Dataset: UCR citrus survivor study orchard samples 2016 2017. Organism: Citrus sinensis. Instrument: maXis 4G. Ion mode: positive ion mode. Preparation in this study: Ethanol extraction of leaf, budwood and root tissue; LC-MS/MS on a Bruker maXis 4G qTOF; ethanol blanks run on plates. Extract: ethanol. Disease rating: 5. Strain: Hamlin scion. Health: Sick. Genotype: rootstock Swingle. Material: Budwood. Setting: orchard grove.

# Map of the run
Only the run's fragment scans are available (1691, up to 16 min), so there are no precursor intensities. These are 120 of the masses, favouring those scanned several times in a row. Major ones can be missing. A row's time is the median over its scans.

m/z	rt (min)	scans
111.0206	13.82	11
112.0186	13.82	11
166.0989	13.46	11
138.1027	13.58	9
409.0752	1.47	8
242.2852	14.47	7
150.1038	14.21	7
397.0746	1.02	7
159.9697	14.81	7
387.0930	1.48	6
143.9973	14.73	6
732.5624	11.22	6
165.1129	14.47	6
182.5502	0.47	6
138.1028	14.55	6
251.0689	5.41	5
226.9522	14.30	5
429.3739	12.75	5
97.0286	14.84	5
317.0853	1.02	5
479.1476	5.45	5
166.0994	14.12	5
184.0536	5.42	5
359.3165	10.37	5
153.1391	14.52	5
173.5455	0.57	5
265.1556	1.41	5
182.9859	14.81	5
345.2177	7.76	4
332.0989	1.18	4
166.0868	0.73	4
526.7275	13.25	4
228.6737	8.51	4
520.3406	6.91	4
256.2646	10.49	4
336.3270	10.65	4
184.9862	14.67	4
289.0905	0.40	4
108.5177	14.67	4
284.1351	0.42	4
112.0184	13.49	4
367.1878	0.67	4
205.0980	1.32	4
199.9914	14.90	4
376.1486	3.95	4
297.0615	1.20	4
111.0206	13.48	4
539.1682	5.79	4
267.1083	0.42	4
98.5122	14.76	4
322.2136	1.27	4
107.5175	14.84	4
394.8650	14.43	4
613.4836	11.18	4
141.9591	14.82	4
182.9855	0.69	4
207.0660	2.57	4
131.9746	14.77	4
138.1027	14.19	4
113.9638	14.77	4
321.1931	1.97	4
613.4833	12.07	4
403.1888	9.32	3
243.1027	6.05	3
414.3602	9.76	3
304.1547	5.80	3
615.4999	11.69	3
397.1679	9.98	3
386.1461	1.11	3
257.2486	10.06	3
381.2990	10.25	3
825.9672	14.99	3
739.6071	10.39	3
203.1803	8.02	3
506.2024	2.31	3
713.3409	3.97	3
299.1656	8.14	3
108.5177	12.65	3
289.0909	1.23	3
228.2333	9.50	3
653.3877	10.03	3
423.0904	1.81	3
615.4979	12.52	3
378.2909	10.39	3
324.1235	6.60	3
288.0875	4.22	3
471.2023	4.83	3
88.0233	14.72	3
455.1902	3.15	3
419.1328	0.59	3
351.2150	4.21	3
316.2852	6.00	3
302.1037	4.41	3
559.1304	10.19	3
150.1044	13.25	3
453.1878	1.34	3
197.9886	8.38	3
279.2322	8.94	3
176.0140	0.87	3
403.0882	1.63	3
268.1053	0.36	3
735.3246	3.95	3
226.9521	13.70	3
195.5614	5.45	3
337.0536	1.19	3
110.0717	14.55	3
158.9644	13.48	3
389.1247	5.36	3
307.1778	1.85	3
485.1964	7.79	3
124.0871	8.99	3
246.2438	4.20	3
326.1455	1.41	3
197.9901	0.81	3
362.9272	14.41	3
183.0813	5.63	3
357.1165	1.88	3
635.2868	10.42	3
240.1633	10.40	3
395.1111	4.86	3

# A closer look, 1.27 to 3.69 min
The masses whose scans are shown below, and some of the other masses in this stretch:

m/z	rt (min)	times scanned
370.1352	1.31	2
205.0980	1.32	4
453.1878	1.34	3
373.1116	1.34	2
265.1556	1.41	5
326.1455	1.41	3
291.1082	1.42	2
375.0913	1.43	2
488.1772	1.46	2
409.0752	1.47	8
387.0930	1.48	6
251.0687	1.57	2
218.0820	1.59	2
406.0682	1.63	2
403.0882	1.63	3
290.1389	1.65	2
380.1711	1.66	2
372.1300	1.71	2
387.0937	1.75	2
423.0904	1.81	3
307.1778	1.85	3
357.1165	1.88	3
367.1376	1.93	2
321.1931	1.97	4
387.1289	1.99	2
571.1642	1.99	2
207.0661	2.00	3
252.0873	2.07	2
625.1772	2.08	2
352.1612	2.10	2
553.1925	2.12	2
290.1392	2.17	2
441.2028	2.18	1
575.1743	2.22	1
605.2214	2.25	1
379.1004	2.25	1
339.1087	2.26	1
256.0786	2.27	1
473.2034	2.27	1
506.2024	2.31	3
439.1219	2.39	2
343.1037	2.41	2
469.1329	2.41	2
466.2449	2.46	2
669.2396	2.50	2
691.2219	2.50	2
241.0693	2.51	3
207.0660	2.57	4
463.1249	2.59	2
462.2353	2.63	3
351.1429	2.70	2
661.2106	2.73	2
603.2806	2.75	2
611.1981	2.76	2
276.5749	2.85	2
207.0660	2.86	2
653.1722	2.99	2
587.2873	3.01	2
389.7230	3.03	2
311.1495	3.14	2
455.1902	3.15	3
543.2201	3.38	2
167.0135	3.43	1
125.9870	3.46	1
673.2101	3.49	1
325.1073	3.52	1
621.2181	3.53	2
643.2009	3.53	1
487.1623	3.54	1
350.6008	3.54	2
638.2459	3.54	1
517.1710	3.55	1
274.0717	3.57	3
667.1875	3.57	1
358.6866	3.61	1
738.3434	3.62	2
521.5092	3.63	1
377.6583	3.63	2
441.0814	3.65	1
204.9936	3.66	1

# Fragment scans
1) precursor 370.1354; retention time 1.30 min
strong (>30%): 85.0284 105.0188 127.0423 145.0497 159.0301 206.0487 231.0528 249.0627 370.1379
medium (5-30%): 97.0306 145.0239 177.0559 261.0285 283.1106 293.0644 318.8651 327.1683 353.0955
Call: The ion is C13H24NO11+. A better scan would help confirm this.

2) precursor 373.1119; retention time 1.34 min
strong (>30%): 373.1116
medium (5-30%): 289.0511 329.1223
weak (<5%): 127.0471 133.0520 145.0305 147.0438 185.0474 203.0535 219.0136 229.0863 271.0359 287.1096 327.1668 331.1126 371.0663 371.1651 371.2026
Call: Best ion formula, uncertain: C14H22NaO10+. A better scan would help confirm this. Confidence 0.80.
Fragment ions:
  373.1116: C14H22NaO10+ (precursor)
  329.1223: C13H22NaO8+ (loss of CO2)
  287.1096: C11H20NaO7+ (loss of C3H2O3)
  203.0535: C6H12NaO6+
  147.0438: C9H7O2+

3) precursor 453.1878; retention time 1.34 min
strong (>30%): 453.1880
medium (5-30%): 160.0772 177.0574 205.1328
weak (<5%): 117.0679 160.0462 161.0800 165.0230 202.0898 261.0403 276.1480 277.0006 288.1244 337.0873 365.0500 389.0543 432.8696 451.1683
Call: C21H29N2O9+; most likely C21H28N2O9 as [M+H]+. No structure assigned. A better scan would help confirm this. Confidence 0.89.
Candidates for C21H28N2O9 [M+H]+, with the chance of each:
  CN(C)CCc1c[nH]c2ccc(OC3OC(COC(=O)CC(=O)O)C(O)C(O)C3O)cc12 (in silico) 10%
  CN(C)CCc1c[nH]c2cccc(OC3OC(COC(=O)CC(=O)O)C(O)C(O)C3O)c12 (in silico) 5%
  other 85%
Fragment ions:
  453.1880: C21H29N2O9+ (precursor)
  288.1244: C16H18NO4+
  261.0403: C13H9O6+
  205.1328: C12H17N2O+
  160.0772: C10H10NO+

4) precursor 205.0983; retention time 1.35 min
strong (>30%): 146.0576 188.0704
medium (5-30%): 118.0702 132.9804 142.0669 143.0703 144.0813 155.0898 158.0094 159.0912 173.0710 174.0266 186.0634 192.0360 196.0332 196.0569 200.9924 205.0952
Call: C11H13N2O2+; most likely C11H12N2O2 as [M+H]+. No structure assigned. Confidence 0.87.
Candidates for C11H12N2O2 [M+H]+, with the chance of each:
  2-(1H-indol-3-ylmethylamino)acetic acid, O=C(O)CNCc1c[nH]c2ccccc12 20%
  Tryptophan, NC(Cc1c[nH]c2ccccc12)C(=O)O 9%
  other 71%
Fragment ions:
  188.0704: C11H10NO2+ (loss of NH3)
  173.0710: C10H9N2O+ (loss of CH4O)
  159.0912: C10H11N2+ (loss of CH2O2)
  144.0813: C10H10N+ (loss of CH3NO2)
  142.0669: C10H8N+ (loss of CH5NO2)

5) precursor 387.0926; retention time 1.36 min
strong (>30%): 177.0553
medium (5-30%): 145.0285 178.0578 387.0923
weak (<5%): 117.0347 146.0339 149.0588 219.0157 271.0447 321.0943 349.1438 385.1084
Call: C16H19O11+; most likely C16H18O11 as [M+H]+. No structure assigned. A better scan would help confirm this. Confidence 0.91.
Candidates for C16H18O11 [M+H]+, with the chance of each:
  O-Feruloylgalactaric acid, COc1cc(C=CC(=O)OC(C(=O)O)C(O)C(O)C(O)C(=O)O)ccc1O 26%
  other 74%
Fragment ions:
  387.0923: C16H19O11+ (precursor)
  177.0553: C10H9O3+
  145.0285: C9H5O2+

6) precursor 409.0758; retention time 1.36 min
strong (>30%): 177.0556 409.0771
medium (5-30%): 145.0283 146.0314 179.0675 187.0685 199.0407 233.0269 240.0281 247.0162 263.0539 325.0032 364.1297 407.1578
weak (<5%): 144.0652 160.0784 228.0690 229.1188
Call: Elutes with scan 5, and together they fit one molecule, C16H18O11, as [M+H]+ there and [M+Na]+ here. Likely O-Feruloylgalactaric acid, COc1cc(C=CC(=O)OC(C(=O)O)C(O)C(O)C(O)C(=O)O)ccc1O (C16H18O11, [M+Na]+). A better scan would help confirm this. Confidence 0.79.
Candidates for C16H18O11 [M+Na]+, with the chance of each:
  O-Feruloylgalactaric acid, COc1cc(C=CC(=O)OC(C(=O)O)C(O)C(O)C(O)C(=O)O)ccc1O 79%
  other 21%
Fragment ions:
  409.0771: C16H18NaO11+ (precursor)
  233.0269: C6H10NaO8+
  199.0407: C12H7O3+
  179.0675: C8H12NaO3+
  177.0556: C10H9O3+ feruloyl acylium
  145.0283: C9H5O2+

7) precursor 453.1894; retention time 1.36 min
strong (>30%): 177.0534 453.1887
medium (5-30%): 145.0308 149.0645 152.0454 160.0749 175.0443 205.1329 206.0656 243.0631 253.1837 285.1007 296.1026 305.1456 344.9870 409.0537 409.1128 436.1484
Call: Best ion formula, uncertain: C21H29N2O9+. A better scan would help confirm this.

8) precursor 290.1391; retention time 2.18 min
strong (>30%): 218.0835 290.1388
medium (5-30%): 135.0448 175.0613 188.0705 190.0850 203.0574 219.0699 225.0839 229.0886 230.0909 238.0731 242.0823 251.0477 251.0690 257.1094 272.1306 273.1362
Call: C16H20NO4+; most likely C16H19NO4 as [M+H]+. No structure assigned. Confidence 0.79.
Candidates for C16H19NO4 [M+H]+, with the chance of each:
  C=C(C)C(O)Cc1c(OC)c2cccc(OC)c2[nH]c1=O 14%
  Balfourodine, COc1cccc2c(=O)c3c(n(C)c12)OC(C(C)(C)O)C3 12%
  other 74%
Fragment ions:
  290.1388: C16H20NO4+ (precursor)
  272.1306: C16H18NO3+ (loss of H2O)
  242.0823: C14H12NO3+
  229.0886: C14H13O3+ (loss of C2H7NO)
  218.0835: C12H12NO3+ (loss of C4H8O)
  188.0705: C11H10NO2+
  135.0448: C8H7O2+

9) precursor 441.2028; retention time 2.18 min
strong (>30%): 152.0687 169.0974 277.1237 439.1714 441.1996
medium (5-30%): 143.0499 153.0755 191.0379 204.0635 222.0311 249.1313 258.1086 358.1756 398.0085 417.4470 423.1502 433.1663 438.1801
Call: C24H29N2O6+; most likely C24H28N2O6 as [M+H]+. No structure assigned. A better scan would help confirm this. Confidence 0.71.
Fragment ions:
  441.1996: C24H29N2O6+ (precursor)
  277.1237: C19H17O2+
  169.0974: C8H13N2O2+
  153.0755: C5H13O5+
  143.0499: C10H7O+

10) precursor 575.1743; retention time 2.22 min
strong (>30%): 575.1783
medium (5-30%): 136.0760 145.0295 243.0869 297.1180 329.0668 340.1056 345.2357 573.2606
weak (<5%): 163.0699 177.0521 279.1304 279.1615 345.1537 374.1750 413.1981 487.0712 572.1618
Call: Best ion formula, uncertain: C26H32NaO13+. A better scan would help confirm this. Confidence 0.81.
Fragment ions:
  575.1783: C26H32NaO13+ (precursor)
  297.1180: C11H21O9+
  279.1615: C16H23O4+
  177.0521: C8H10NaO3+
  145.0295: C9H5O2+

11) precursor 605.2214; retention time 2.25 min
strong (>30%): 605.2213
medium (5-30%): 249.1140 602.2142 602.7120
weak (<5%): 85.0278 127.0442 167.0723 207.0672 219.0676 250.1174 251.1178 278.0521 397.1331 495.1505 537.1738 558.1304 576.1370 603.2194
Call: Best ion formula, uncertain: C28H38NaO13+.

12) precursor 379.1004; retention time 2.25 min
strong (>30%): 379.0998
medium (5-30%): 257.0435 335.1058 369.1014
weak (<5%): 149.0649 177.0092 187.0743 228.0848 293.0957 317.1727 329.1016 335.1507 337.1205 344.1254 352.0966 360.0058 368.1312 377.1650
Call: The ion is C16H20NaO9+. This ion alone may not settle the call.

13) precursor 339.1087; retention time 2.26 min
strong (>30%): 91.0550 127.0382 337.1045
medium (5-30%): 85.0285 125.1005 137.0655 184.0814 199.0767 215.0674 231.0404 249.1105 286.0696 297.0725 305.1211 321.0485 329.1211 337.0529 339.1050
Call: The ion is C16H19O8+. A better scan would help confirm this.

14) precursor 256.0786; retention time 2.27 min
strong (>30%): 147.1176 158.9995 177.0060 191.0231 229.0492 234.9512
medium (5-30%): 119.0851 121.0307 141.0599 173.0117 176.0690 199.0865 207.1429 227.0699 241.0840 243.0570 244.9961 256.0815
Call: Unassigned.

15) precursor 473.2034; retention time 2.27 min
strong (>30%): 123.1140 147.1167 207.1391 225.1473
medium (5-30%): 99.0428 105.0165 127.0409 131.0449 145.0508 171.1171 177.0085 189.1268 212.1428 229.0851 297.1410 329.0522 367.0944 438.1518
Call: Best ion formula, uncertain: C22H33O11+. Confidence 0.66.
Fragment ions:
  329.0522: C13H13O10+
  229.0851: C14H13O3+
  225.1473: C13H21O3+
  207.1391: C13H19O2+
  189.1268: C13H17O+
  171.1171: C13H15+
  147.1167: C11H15+
  145.0508: C6H9O4+

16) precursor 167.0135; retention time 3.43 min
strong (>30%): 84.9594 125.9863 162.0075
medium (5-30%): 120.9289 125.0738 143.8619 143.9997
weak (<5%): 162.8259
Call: Reads as manganese adduct ion (MnC6H10NO+). Confidence 0.63.

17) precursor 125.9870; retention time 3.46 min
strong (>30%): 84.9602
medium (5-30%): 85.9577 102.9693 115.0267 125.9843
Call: Reads as inorganic or metal-containing ion. Confidence 0.80.

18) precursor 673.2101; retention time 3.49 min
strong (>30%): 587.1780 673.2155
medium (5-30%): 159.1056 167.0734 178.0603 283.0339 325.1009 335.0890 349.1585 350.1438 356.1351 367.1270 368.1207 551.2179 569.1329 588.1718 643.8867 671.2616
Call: Best ion formula, uncertain: C33H37O15+. A better scan would help confirm this. Confidence 0.59.
Fragment ions:
  673.2155: C33H37O15+ (precursor)
  587.1780: C29H31O13+ (loss of C4H6O2)
  569.1329: C28H25O13+
  367.1270: C14H23O11+
  349.1585: C26H21O+

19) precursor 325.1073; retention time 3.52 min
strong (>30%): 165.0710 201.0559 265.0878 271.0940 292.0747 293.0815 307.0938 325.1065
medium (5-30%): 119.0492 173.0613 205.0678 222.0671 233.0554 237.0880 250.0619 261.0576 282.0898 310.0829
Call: C19H17O5+; most likely C19H16O5 as [M+H]+. No structure assigned.

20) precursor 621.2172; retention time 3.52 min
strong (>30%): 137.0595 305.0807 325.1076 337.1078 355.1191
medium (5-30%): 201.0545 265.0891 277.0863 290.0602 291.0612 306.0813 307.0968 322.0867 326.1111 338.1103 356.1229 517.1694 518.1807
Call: Tentatively COc1cc(C2Oc3c(OC)cc(C=CC(=O)OCC4OC(OC(C)(C)C(=O)O)C(O)C(O)C4O)cc3C2CO)ccc1O or a related isomer (C30H36O14, [M+H]+). Confidence 0.57. Class: 2-arylbenzofuran flavonoids.
Fragment ions:
  517.1694: C26H29O11+
  355.1191: C20H19O6+
  337.1078: C20H17O5+
  325.1076: C19H17O5+
  307.0968: C19H15O4+
  305.0807: C19H13O4+
  277.0863: C18H13O3+
  265.0891: C17H13O3+
  201.0545: C12H9O3+
  137.0595: C8H9O2+

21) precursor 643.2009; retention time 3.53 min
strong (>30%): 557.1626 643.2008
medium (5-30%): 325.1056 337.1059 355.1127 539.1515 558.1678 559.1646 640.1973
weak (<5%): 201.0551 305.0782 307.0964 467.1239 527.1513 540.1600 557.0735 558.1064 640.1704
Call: Appears at about the same time as scan 20, and the two masses fit one molecule, C30H36O14, as [M+H]+ there and [M+Na]+ here. Tentatively COc1cc(C2Oc3c(OC)cc(C=CC(=O)OCC4OC(OC(C)(C)C(=O)O)C(O)C(O)C4O)cc3C2CO)ccc1O or a related isomer (C30H36O14, [M+Na]+). Confidence 0.59.
Fragment ions:
  643.2008: C30H36NaO14+ (precursor)
  539.1515: C26H28NaO11+
  527.1513: C25H28NaO11+
  305.0782: C17H14NaO4+
  201.0551: C12H9O3+

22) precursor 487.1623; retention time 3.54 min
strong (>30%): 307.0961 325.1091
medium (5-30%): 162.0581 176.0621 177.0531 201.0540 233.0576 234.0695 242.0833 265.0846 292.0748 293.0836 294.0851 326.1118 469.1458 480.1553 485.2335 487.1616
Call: The ion is C25H27O10+. A better scan would help confirm this. Confidence 0.92.
Fragment ions:
  487.1616: C25H27O10+ (precursor)
  325.1091: C19H17O5+
  307.0961: C19H15O4+
  293.0836: C18H13O4+
  265.0846: C17H13O3+
  201.0540: C12H9O3+

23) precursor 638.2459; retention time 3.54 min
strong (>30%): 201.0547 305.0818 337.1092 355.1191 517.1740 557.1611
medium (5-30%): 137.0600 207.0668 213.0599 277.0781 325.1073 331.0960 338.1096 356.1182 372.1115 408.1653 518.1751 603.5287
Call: Appears at about the same time as scan 20, and together they fit one molecule, C30H36O14, as [M+H]+ there and [M+NH4]+ here. [M+NH4]+ of C30H36O14; probably COc1cc(C2Oc3c(OC)cc(C=CC(=O)OCC4OC(OC(C)(C)C(=O)O)C(O)C(O)C4O)cc3C2CO)ccc1O or a near isomer. Confidence 0.75.
Candidates for C30H36O14 [M+NH4]+, with the chance of each:
  COc1cc(C2Oc3c(OC)cc(C=CC(=O)OCC4OC(OC(C)(C)C(=O)O)C(O)C(O)C4O)cc3C2CO)ccc1O 45%
  other 55%
Fragment ions:
  517.1740: C26H29O11+
  408.1653: C20H26NO8+
  372.1115: C19H18NO7+
  356.1182: C12H22NO11+
  355.1191: C20H19O6+
  337.1092: C20H17O5+
  331.0960: C21H15O4+
  325.1073: C19H17O5+
  305.0818: C19H13O4+
  277.0781: C7H17O11+
  213.0599: C6H13O8+
  207.0668: C11H11O4+
  201.0547: C12H9O3+
  137.0600: C8H9O2+

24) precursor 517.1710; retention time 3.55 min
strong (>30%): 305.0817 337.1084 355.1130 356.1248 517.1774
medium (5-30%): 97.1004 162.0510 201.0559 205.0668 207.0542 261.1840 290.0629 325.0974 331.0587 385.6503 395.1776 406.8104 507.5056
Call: The ion is C26H29O11+. A better scan would help confirm this.

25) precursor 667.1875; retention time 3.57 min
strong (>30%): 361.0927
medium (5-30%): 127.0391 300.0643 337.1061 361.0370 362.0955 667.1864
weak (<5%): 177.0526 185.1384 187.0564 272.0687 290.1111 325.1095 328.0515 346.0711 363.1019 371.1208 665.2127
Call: C30H35O17+; most likely C30H34O17 as [M+H]+. No structure assigned. Confidence 0.94. Class: Flavonoids.
Candidates for C30H34O17 [M+H]+, with the chance of each:
  COc1cc(-c2cc(=O)c3c(O)c(OC)c(OC4OC(COC(=O)CC(C)(O)CC(=O)O)C(O)C(O)C4O)c(OC)c3o2)ccc1O 13%
  COc1cc(-c2cc(=O)c3c(O)c(OC)c(O)c(OC)c3o2)ccc1OC1OC(COC(=O)CC(C)(O)CC(=O)O)C(O)C(O)C1O 9%
  COc1cc(-c2cc(=O)c3c(O)c(OC)c(OC4OC(COC(=O)CC(C)(O)CC(=O)O)C(O)C(O)C4O)cc3o2)cc(OC)c1O (in silico) 7%
  other 71%
Fragment ions:
  667.1864: C30H35O17+ (precursor)
  361.0927: C18H17O8+
  337.1061: C20H17O5+
  127.0391: C6H7O3+

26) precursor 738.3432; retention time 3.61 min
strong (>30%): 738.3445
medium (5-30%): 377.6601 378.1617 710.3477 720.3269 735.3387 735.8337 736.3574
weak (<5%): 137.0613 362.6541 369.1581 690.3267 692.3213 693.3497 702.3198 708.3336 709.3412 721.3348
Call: Mass differences fit CO to 710.3477, CH2O to 708.3336.

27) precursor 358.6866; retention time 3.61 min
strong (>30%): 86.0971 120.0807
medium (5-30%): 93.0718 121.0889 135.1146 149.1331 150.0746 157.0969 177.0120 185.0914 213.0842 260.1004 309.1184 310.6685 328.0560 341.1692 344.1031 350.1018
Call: Fragments with one fitting formula: 149.1331 C11H17+, 86.0971 C5H12N+. Commonly read as 86.0971 (leucine or isoleucine immonium), though other structures fit.

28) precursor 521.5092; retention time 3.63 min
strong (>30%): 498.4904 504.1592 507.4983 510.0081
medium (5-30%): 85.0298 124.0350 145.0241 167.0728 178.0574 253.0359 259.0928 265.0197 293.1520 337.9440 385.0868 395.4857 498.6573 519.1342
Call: Fragments with one fitting formula: 85.0298 C4H5O2+.

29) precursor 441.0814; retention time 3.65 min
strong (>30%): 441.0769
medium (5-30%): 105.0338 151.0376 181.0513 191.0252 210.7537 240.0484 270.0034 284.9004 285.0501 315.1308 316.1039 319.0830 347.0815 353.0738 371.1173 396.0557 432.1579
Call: Best ion formula, uncertain: C20H18NaO10+. A better scan would help confirm this.

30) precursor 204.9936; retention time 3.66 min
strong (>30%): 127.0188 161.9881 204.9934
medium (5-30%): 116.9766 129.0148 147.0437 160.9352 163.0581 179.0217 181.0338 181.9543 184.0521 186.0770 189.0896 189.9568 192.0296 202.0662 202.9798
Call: Likely NC(=O)Nc1ccc(Cl)c(Cl)c1 (C7H6Cl2N2O, [M+H]+).

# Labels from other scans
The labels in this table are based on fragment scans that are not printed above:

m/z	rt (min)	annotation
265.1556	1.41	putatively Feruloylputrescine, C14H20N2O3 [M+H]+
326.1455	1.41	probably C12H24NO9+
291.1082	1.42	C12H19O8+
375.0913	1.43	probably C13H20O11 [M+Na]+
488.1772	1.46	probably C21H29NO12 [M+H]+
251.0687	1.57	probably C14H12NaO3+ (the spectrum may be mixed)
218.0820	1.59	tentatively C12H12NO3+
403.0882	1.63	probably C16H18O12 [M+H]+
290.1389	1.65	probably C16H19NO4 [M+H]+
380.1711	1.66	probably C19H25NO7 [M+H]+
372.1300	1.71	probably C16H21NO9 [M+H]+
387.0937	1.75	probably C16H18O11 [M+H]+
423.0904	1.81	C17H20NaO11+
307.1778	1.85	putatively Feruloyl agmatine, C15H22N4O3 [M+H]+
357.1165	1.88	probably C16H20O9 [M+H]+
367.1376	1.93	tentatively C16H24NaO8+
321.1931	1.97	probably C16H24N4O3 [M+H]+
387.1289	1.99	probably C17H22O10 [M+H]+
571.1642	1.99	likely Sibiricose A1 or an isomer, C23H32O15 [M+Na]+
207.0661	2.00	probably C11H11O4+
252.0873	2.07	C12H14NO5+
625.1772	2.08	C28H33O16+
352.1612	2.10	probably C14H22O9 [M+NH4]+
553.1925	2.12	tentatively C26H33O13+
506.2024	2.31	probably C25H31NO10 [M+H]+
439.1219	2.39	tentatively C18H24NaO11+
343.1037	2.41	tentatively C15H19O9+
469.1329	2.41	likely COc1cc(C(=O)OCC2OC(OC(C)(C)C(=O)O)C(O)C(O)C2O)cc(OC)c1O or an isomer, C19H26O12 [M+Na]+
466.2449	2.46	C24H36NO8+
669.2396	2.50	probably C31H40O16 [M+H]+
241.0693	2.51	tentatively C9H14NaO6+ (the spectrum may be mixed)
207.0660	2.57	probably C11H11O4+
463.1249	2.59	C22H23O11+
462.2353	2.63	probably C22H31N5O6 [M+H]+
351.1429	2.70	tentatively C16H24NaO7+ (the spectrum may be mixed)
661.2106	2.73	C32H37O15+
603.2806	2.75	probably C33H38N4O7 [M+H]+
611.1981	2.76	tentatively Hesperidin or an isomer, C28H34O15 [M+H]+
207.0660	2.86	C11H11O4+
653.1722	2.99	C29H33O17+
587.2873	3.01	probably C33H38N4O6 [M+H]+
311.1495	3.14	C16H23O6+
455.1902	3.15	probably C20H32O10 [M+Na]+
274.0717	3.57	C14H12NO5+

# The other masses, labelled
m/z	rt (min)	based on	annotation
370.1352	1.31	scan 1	probably C13H24NO11+
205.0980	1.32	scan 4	probably C11H12N2O2 [M+H]+
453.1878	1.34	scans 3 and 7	probably C21H28N2O9 [M+H]+
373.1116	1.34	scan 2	tentatively C14H22NaO10+
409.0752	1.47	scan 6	likely O-Feruloylgalactaric acid, C16H18O11 [M+Na]+
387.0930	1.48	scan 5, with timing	probably [M+H]+ of the molecule that gives 409.0752 (likely O-Feruloylgalactaric acid)
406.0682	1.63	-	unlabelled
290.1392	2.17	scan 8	probably C16H19NO4 [M+H]+
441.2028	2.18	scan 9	probably C24H28N2O6 [M+H]+
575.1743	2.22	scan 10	tentatively C26H32NaO13+
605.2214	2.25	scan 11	tentatively C28H38NaO13+
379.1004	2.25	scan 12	probably C16H20NaO9+
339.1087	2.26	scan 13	probably C16H19O8+
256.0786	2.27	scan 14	unlabelled
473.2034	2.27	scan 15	tentatively C22H33O11+
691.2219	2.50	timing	probably [M+Na]+ of the molecule that gives 669.2396 (C31H40O16)
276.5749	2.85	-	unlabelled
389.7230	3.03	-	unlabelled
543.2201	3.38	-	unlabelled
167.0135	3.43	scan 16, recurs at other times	probably a manganese adduct ion (perhaps background, or a peak's tail)
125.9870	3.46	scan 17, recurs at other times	probably an inorganic or metal-containing ion (perhaps background, or a peak's tail)
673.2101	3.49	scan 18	tentatively C33H37O15+
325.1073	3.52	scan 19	probably C19H16O5 [M+H]+
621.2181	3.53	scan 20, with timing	probably [M+H]+ of the molecule that gives 638.2459 (C30H36O14)
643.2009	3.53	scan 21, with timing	probably [M+Na]+ of the molecule that gives 638.2459 (C30H36O14)
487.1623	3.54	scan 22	probably C25H27O10+
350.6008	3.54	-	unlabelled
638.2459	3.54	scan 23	likely COc1cc(C2Oc3c(OC)cc(C=CC(=O)OCC4OC(OC(C)(C)C(=O)O)C(O)C(O)C4O)cc3C2CO)ccc1O or an isomer, C30H36O14 [M+NH4]+
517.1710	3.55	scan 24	probably C26H29O11+
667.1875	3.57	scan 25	probably C30H34O17 [M+H]+
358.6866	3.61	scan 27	unlabelled
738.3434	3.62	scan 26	unlabelled
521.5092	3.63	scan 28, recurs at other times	unlabelled (perhaps background, or a peak's tail)
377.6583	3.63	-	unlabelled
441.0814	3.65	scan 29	tentatively C20H18NaO10+
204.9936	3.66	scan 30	likely NC(=O)Nc1ccc(Cl)c(Cl)c1, C7H6Cl2N2O [M+H]+

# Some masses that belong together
- At 1.47 min, 2 masses probably come from one molecule, likely O-Feruloylgalactaric acid (C16H18O11): 409.0752 [M+Na]+ and 387.0930 [M+H]+.
- At 2.50 min, 2 masses probably come from one molecule, C31H40O16: 669.2396 [M+H]+ and 691.2219 [M+Na]+.
- At 3.54 min, 3 masses probably come from one molecule, likely COc1cc(C2Oc3c(OC)cc(C=CC(=O)OCC4OC(OC(C)(C)C(=O)O)C(O)C(O)C4O)cc3C2CO)ccc1O or an isomer (C30H36O14): 638.2459 [M+NH4]+, 621.2181 [M+H]+ and 643.2009 [M+Na]+.